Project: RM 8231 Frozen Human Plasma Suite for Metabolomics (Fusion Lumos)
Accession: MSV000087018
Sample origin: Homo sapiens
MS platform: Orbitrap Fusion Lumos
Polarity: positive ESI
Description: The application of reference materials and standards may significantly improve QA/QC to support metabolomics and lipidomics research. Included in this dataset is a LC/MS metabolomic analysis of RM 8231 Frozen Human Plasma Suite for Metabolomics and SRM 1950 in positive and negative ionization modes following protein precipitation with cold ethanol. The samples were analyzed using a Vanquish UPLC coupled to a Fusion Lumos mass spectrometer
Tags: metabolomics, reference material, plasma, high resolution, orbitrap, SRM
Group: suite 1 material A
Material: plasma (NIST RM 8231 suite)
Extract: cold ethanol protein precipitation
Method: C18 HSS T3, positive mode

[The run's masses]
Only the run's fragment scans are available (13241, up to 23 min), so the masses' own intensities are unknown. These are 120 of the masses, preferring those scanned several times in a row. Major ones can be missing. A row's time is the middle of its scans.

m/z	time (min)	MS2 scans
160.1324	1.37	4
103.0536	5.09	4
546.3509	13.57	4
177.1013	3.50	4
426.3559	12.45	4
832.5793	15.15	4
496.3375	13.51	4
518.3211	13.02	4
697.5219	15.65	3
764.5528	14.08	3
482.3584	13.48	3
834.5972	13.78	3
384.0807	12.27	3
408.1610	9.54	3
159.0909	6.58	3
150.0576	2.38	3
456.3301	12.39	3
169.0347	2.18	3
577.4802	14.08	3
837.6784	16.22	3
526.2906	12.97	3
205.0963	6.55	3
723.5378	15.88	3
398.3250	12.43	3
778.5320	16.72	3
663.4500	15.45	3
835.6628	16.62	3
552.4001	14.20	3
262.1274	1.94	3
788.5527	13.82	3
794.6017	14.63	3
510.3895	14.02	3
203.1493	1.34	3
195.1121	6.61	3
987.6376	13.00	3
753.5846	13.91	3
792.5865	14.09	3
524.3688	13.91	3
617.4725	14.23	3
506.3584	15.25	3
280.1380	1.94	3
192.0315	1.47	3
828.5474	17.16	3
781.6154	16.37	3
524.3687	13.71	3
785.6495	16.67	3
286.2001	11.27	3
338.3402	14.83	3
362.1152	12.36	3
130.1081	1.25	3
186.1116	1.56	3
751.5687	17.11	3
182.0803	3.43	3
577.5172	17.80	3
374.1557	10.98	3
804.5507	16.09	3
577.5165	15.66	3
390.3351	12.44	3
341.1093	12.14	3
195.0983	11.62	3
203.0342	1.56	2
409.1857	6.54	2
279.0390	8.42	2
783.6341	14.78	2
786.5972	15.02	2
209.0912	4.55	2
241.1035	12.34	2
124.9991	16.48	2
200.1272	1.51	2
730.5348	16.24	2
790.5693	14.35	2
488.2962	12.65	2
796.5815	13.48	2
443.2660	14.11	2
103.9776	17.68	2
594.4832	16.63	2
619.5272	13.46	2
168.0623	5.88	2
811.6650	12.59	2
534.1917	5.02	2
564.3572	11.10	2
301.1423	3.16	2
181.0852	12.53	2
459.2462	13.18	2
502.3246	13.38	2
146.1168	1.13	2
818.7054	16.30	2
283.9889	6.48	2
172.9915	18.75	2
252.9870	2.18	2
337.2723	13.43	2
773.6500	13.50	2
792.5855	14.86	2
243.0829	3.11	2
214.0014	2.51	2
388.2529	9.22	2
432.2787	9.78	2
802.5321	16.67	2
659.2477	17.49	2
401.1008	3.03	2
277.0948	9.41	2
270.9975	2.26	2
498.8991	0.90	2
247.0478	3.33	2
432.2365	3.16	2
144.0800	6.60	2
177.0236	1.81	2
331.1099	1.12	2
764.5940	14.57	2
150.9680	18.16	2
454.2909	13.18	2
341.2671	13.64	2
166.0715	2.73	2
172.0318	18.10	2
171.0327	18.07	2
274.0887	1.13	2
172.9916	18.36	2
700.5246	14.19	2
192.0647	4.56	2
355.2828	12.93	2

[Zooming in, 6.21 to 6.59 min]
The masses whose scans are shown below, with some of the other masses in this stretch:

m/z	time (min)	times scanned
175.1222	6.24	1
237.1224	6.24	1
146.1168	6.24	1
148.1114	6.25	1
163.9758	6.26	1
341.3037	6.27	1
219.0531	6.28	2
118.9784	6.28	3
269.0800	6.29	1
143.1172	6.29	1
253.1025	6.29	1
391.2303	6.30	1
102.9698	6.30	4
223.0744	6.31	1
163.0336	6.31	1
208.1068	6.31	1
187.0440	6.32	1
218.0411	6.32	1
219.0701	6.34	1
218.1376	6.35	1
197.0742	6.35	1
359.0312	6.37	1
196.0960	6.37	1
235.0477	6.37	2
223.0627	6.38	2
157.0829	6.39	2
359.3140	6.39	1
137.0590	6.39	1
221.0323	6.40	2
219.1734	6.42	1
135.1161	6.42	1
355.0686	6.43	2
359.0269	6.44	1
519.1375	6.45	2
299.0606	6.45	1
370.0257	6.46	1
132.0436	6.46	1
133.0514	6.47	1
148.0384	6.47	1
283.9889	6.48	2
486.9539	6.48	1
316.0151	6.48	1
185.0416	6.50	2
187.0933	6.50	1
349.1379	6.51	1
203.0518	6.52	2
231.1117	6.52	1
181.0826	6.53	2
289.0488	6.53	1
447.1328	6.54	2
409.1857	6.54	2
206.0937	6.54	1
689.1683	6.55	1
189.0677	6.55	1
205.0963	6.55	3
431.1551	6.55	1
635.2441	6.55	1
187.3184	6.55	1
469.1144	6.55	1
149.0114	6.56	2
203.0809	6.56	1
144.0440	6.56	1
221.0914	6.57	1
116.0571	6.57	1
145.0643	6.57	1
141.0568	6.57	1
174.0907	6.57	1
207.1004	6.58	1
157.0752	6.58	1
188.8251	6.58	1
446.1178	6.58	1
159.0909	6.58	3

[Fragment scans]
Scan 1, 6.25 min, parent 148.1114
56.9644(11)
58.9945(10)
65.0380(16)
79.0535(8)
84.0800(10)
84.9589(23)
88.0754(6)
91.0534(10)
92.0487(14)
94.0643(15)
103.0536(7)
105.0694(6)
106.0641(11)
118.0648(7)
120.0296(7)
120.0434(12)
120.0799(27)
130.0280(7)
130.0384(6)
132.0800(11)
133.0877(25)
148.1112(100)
Ion formula probably C10H14N+. Estimated probability 0.89.
Peak assignments: 65.0380 C5H5+ loss of C5H9N | 79.0535 C6H7+ loss of C4H7N | 84.0800 C5H10N+ loss of C5H4 | 91.0534 C7H7+ loss of C3H7N | 92.0487 C6H6N+ loss of C4H8 | 94.0643 C6H8N+ loss of C4H6 | 103.0536 C8H7+ loss of C2H7N | 105.0694 C8H9+ loss of C2H5N | 106.0641 C7H8N+ loss of C3H6 | 118.0648 C8H8N+ loss of C2H6 | 120.0799 C8H10N+ loss of C2H4 | 132.0800 C9H10N+ loss of CH4 | 148.1112 C10H14N+ (precursor)

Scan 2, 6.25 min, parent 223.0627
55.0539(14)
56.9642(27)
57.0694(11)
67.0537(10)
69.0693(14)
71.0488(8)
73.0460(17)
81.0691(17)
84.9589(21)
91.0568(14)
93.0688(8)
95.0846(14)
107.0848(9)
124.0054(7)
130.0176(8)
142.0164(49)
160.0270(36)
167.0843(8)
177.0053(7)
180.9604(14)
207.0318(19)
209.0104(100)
Fragments with one fitting formula: 107.0848 C8H11+, 95.0846 C7H11+, 93.0688 C7H9+, 81.0691 C6H9+, 71.0488 C4H7O+, 69.0693 C5H9+, 67.0537 C5H7+, 57.0694 C4H9+, 55.0539 C4H7+.

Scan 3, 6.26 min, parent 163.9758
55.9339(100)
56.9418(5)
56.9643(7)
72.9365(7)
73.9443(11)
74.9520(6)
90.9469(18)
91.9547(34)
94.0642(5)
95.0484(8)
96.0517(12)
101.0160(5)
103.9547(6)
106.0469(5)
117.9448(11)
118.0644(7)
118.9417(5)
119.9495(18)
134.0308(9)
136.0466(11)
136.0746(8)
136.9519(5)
Reads as inorganic or metal-containing ion. Estimated probability 0.80.

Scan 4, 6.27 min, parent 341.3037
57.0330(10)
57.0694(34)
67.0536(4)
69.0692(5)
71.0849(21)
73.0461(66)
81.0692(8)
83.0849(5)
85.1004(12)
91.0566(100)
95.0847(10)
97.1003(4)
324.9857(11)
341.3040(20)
The ion is C21H41O3+. This scan alone may not settle the call. Much of the strong signal is not assigned to this ion.

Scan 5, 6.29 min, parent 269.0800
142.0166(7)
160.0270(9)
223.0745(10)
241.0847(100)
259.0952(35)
Ion formula probably C16H13O4+. Estimated probability 0.79.
Peak assignments: 223.0745 C15H11O2+ loss of CH2O2 | 241.0847 C15H13O3+ loss of CO

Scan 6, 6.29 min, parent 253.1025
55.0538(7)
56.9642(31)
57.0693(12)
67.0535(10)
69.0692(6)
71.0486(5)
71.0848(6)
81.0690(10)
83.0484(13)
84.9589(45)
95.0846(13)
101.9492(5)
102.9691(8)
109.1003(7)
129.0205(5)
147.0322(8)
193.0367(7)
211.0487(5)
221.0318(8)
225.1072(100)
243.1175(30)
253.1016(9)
Precursor loses CO to 225.1072. Fragments with one fitting formula: 109.1003 C8H13+, 95.0846 C7H11+, 83.0484 C5H7O+, 81.0690 C6H9+, 71.0848 C5H11+, 71.0486 C4H7O+, 69.0692 C5H9+, 67.0535 C5H7+, 57.0693 C4H9+, 55.0538 C4H7+.

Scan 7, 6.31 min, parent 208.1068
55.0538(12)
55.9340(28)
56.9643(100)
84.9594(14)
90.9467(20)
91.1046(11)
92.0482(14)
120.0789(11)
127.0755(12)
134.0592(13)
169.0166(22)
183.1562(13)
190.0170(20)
Fragments with one fitting formula: 92.0482 C6H6N+, 55.0538 C4H7+.

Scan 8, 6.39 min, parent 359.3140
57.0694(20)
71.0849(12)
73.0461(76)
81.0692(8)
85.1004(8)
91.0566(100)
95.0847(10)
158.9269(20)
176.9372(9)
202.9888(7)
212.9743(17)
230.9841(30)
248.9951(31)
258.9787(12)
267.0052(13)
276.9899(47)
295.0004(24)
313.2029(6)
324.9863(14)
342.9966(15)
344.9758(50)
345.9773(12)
The ion is C21H43O4+. Much of the strong signal is not assigned to this ion.

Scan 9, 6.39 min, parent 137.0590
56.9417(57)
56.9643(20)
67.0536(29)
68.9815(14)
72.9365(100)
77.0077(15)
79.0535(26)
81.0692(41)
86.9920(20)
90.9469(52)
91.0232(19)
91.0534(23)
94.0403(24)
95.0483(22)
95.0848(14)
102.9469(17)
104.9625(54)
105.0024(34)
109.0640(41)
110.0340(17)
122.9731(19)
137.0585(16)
The ion is C8H9O2+. This scan alone may not settle the call. Much of the strong signal is not assigned to this ion.

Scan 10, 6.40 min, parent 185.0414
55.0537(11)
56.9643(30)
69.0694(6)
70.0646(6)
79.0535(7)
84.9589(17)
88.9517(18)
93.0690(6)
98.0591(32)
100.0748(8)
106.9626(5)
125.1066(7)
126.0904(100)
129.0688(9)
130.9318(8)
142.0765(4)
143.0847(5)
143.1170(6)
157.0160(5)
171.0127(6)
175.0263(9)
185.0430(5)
Ion formula probably C6H10NaO5+. This spectrum alone may not be enough to confirm it. Much of the strong signal is not assigned to this ion.

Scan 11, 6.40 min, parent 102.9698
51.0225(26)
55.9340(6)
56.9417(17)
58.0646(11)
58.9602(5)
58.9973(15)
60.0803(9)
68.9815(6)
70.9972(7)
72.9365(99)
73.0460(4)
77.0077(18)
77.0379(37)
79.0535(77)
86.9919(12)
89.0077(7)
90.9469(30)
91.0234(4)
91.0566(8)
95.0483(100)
Unassigned.

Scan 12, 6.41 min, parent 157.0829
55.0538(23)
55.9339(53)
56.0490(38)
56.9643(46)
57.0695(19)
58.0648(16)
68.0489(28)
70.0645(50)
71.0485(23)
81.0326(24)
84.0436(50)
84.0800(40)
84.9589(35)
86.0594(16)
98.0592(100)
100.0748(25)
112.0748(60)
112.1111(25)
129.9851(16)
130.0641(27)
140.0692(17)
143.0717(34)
Fragments with one fitting formula: 112.0748 C6H10NO+, 100.0748 C5H10NO+, 98.0592 C5H8NO+, 86.0594 C4H8NO+, 84.0800 C5H10N+, 84.0436 C4H6NO+, 81.0326 C5H5O+, 57.0695 C4H9+.

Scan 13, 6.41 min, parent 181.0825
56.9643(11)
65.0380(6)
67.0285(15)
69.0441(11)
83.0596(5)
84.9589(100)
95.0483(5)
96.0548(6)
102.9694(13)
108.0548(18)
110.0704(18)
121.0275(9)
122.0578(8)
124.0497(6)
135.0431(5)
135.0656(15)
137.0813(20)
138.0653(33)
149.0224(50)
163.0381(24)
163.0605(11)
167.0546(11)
Ion formula probably C8H14NaO3+. This spectrum alone may not be enough to confirm it. Much of the strong signal is not assigned to this ion.

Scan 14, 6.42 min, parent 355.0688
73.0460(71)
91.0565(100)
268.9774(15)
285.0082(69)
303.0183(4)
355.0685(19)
Reads as siloxane background ion. Estimated probability 0.95.

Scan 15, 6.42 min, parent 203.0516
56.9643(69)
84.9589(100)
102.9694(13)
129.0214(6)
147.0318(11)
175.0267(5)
Probably not a sample metabolite as such: calcium adduct ion, CaC6H15N2OS+. Estimated probability 0.61.

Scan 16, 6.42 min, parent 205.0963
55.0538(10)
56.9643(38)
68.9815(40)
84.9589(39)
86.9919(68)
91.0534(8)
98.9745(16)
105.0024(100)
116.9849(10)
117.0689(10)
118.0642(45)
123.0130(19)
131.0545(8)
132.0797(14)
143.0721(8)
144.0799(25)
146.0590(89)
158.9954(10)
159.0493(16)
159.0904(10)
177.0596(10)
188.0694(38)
The ion is C11H13N2O2+. Much of the strong signal is not assigned to this ion.

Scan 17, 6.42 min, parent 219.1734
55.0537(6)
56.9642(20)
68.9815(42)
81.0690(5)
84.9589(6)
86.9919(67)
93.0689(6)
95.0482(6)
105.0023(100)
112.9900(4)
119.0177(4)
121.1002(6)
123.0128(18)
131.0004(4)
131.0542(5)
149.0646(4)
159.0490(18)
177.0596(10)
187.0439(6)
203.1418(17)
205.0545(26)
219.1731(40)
Ion formula probably C15H23O+. Much of the strong signal is not assigned to this ion.

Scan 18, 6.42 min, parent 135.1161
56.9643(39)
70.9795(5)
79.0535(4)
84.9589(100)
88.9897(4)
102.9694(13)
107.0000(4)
Ion formula probably C10H15+. Another ion of the same compound would help confirm this. Much of the strong signal is not assigned to this ion.

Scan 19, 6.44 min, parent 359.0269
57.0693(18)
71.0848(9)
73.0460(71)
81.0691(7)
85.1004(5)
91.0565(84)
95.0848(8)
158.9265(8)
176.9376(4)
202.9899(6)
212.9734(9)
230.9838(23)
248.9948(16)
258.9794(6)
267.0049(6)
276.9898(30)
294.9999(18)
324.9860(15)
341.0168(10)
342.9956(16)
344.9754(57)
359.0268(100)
Fragments with one fitting formula: 95.0848 C7H11+, 85.1004 C6H13+, 81.0691 C6H9+, 71.0848 C5H11+, 57.0693 C4H9+.

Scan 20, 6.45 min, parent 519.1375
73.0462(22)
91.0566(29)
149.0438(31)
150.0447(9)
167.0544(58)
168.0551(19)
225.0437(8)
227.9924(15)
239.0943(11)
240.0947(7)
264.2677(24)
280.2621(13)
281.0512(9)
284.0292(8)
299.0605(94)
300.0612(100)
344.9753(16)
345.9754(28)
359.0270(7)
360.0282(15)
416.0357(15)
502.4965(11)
Reads as siloxane background ion. Estimated probability 0.95.

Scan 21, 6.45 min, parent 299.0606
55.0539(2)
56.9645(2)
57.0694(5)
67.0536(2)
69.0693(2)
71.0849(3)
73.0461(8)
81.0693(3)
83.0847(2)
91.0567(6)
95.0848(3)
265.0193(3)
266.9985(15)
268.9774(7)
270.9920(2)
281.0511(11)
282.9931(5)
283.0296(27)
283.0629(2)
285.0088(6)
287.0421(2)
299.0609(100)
Fragments with one fitting formula: 95.0848 C7H11+, 83.0847 C6H11+, 81.0693 C6H9+, 71.0849 C5H11+, 69.0693 C5H9+, 67.0536 C5H7+, 57.0694 C4H9+, 55.0539 C4H7+.

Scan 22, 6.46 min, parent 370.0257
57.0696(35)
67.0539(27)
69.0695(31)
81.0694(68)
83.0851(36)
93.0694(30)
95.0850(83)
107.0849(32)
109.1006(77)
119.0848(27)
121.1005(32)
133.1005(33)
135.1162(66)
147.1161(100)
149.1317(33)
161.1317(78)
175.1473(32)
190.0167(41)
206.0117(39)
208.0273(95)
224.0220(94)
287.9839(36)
Fragments with one fitting formula: 161.1317 C12H17+, 149.1317 C11H17+, 147.1161 C11H15+, 135.1162 C10H15+, 133.1005 C10H13+, 121.1005 C9H13+, 119.0848 C9H11+, 109.1006 C8H13+, 107.0849 C8H11+, 95.0850 C7H11+, 93.0694 C7H9+, 83.0851 C6H11+, 81.0694 C6H9+, 69.0695 C5H9+, 67.0539 C5H7+, 57.0696 C4H9+.

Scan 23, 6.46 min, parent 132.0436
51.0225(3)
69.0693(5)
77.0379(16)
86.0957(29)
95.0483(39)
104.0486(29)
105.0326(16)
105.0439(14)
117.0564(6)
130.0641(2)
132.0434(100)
Ion formula probably C8H6NO+. This spectrum alone may not be enough to confirm it.

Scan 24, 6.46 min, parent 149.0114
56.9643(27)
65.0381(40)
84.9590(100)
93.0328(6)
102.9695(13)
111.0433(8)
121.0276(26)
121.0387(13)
Precursor loses C2H6O to 102.9695.

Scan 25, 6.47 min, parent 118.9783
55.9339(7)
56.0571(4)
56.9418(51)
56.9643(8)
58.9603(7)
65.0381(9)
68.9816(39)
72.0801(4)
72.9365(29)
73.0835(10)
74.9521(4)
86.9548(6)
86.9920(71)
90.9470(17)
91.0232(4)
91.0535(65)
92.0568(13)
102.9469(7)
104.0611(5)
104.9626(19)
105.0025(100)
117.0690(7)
Probably not a sample metabolite as such: iron adduct ion, FeC2H7O2+. Estimated probability 0.97.

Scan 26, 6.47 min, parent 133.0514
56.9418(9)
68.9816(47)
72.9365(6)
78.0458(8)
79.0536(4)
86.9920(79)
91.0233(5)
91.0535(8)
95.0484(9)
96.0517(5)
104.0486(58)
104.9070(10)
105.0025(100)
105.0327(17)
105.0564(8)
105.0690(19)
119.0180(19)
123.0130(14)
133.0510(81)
Fragments with one fitting formula: 104.0486 C7H6N+, 91.0535 C7H7+.

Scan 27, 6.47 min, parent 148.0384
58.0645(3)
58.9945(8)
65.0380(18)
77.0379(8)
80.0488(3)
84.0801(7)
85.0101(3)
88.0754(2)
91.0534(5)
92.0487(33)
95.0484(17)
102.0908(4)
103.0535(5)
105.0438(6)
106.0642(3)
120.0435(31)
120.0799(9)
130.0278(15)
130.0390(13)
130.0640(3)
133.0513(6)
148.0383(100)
Ion C8H6NO2+, likely [M+H]+ of C8H5NO2; structure open. Estimated probability 0.91.
Candidates for C8H5NO2 [M+H]+, with the chance of each: Isatin, O=C1C(O)=Nc2ccccc21 0.31 | Phthalimide, O=C1N=C(O)c2ccccc21 0.14 | not listed 0.55
Peak assignments: 65.0380 C5H5+ loss of C3HNO2 | 77.0379 C6H5+ loss of C2HNO2 | 92.0487 C6H6N+ loss of C2O2 | 120.0435 C7H6NO+ loss of CO | 148.0383 C8H6NO2+ (precursor)

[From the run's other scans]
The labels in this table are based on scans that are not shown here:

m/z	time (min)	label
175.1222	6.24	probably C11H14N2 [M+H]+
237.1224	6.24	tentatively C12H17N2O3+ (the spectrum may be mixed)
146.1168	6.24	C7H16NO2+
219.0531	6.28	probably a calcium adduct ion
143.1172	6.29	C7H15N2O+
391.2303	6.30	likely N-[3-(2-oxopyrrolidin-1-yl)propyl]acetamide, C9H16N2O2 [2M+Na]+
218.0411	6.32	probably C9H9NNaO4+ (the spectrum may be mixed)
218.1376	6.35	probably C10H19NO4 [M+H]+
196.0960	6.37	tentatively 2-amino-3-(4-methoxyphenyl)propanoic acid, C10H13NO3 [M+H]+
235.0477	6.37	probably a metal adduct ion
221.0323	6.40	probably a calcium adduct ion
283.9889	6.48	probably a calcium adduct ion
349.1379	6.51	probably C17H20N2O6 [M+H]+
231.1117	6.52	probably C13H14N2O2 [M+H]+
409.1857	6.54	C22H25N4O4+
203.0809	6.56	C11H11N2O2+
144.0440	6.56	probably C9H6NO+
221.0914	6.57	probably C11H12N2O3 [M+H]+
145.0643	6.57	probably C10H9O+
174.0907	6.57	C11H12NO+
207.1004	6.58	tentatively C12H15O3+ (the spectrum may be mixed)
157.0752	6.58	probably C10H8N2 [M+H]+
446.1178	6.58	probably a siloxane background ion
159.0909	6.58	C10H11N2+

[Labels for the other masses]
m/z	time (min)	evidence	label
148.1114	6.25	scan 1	tentatively C10H14N+
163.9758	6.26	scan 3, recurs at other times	probably an inorganic or metal-containing ion (perhaps background, or a peak's tail)
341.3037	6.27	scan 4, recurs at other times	probably C21H41O3+ (the spectrum may be mixed) (perhaps background, or a peak's tail)
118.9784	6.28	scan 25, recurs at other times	probably an iron adduct ion (perhaps background, or a peak's tail)
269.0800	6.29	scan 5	tentatively C16H13O4+
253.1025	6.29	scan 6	unlabelled
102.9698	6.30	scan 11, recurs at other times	unlabelled (perhaps background, or a peak's tail)
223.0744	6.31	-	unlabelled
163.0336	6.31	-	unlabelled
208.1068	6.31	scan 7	unlabelled
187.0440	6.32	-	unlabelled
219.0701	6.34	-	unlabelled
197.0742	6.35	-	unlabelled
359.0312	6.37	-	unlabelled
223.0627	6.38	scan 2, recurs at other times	unlabelled (perhaps background, or a peak's tail)
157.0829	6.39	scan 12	unlabelled
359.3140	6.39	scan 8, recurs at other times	probably C21H43O4+ (the spectrum may be mixed) (perhaps background, or a peak's tail)
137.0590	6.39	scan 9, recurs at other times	probably C8H9O2+ (the spectrum may be mixed) (perhaps background, or a peak's tail)
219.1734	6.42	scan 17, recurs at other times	tentatively C15H23O+ (the spectrum may be mixed) (perhaps background, or a peak's tail)
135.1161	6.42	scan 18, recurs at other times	tentatively C10H15+ (the spectrum may be mixed) (perhaps background, or a peak's tail)
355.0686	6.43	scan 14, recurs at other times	probably a siloxane background ion (perhaps background, or a peak's tail)
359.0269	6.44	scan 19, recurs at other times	unlabelled (perhaps background, or a peak's tail)
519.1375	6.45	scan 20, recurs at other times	probably a siloxane background ion (perhaps background, or a peak's tail)
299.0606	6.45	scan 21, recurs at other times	unlabelled (perhaps background, or a peak's tail)
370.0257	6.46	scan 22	unlabelled
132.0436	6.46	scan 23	tentatively C8H6NO+
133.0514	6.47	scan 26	unlabelled
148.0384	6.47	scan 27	probably C8H5NO2 [M+H]+
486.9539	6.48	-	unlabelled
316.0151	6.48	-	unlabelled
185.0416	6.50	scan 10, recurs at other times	tentatively C6H10NaO5+ (the spectrum may be mixed) (perhaps background, or a peak's tail)
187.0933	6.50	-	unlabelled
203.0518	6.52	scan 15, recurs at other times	probably a calcium adduct ion (perhaps background, or a peak's tail)
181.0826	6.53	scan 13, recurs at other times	tentatively C8H14NaO3+ (the spectrum may be mixed) (perhaps background, or a peak's tail)
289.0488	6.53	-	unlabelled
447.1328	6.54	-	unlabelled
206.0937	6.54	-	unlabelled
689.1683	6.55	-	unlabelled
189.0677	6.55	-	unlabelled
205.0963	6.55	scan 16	probably C11H13N2O2+ (the spectrum may be mixed)
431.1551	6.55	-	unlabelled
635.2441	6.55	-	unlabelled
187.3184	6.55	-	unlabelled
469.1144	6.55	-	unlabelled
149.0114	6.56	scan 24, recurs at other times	unlabelled (perhaps background, or a peak's tail)
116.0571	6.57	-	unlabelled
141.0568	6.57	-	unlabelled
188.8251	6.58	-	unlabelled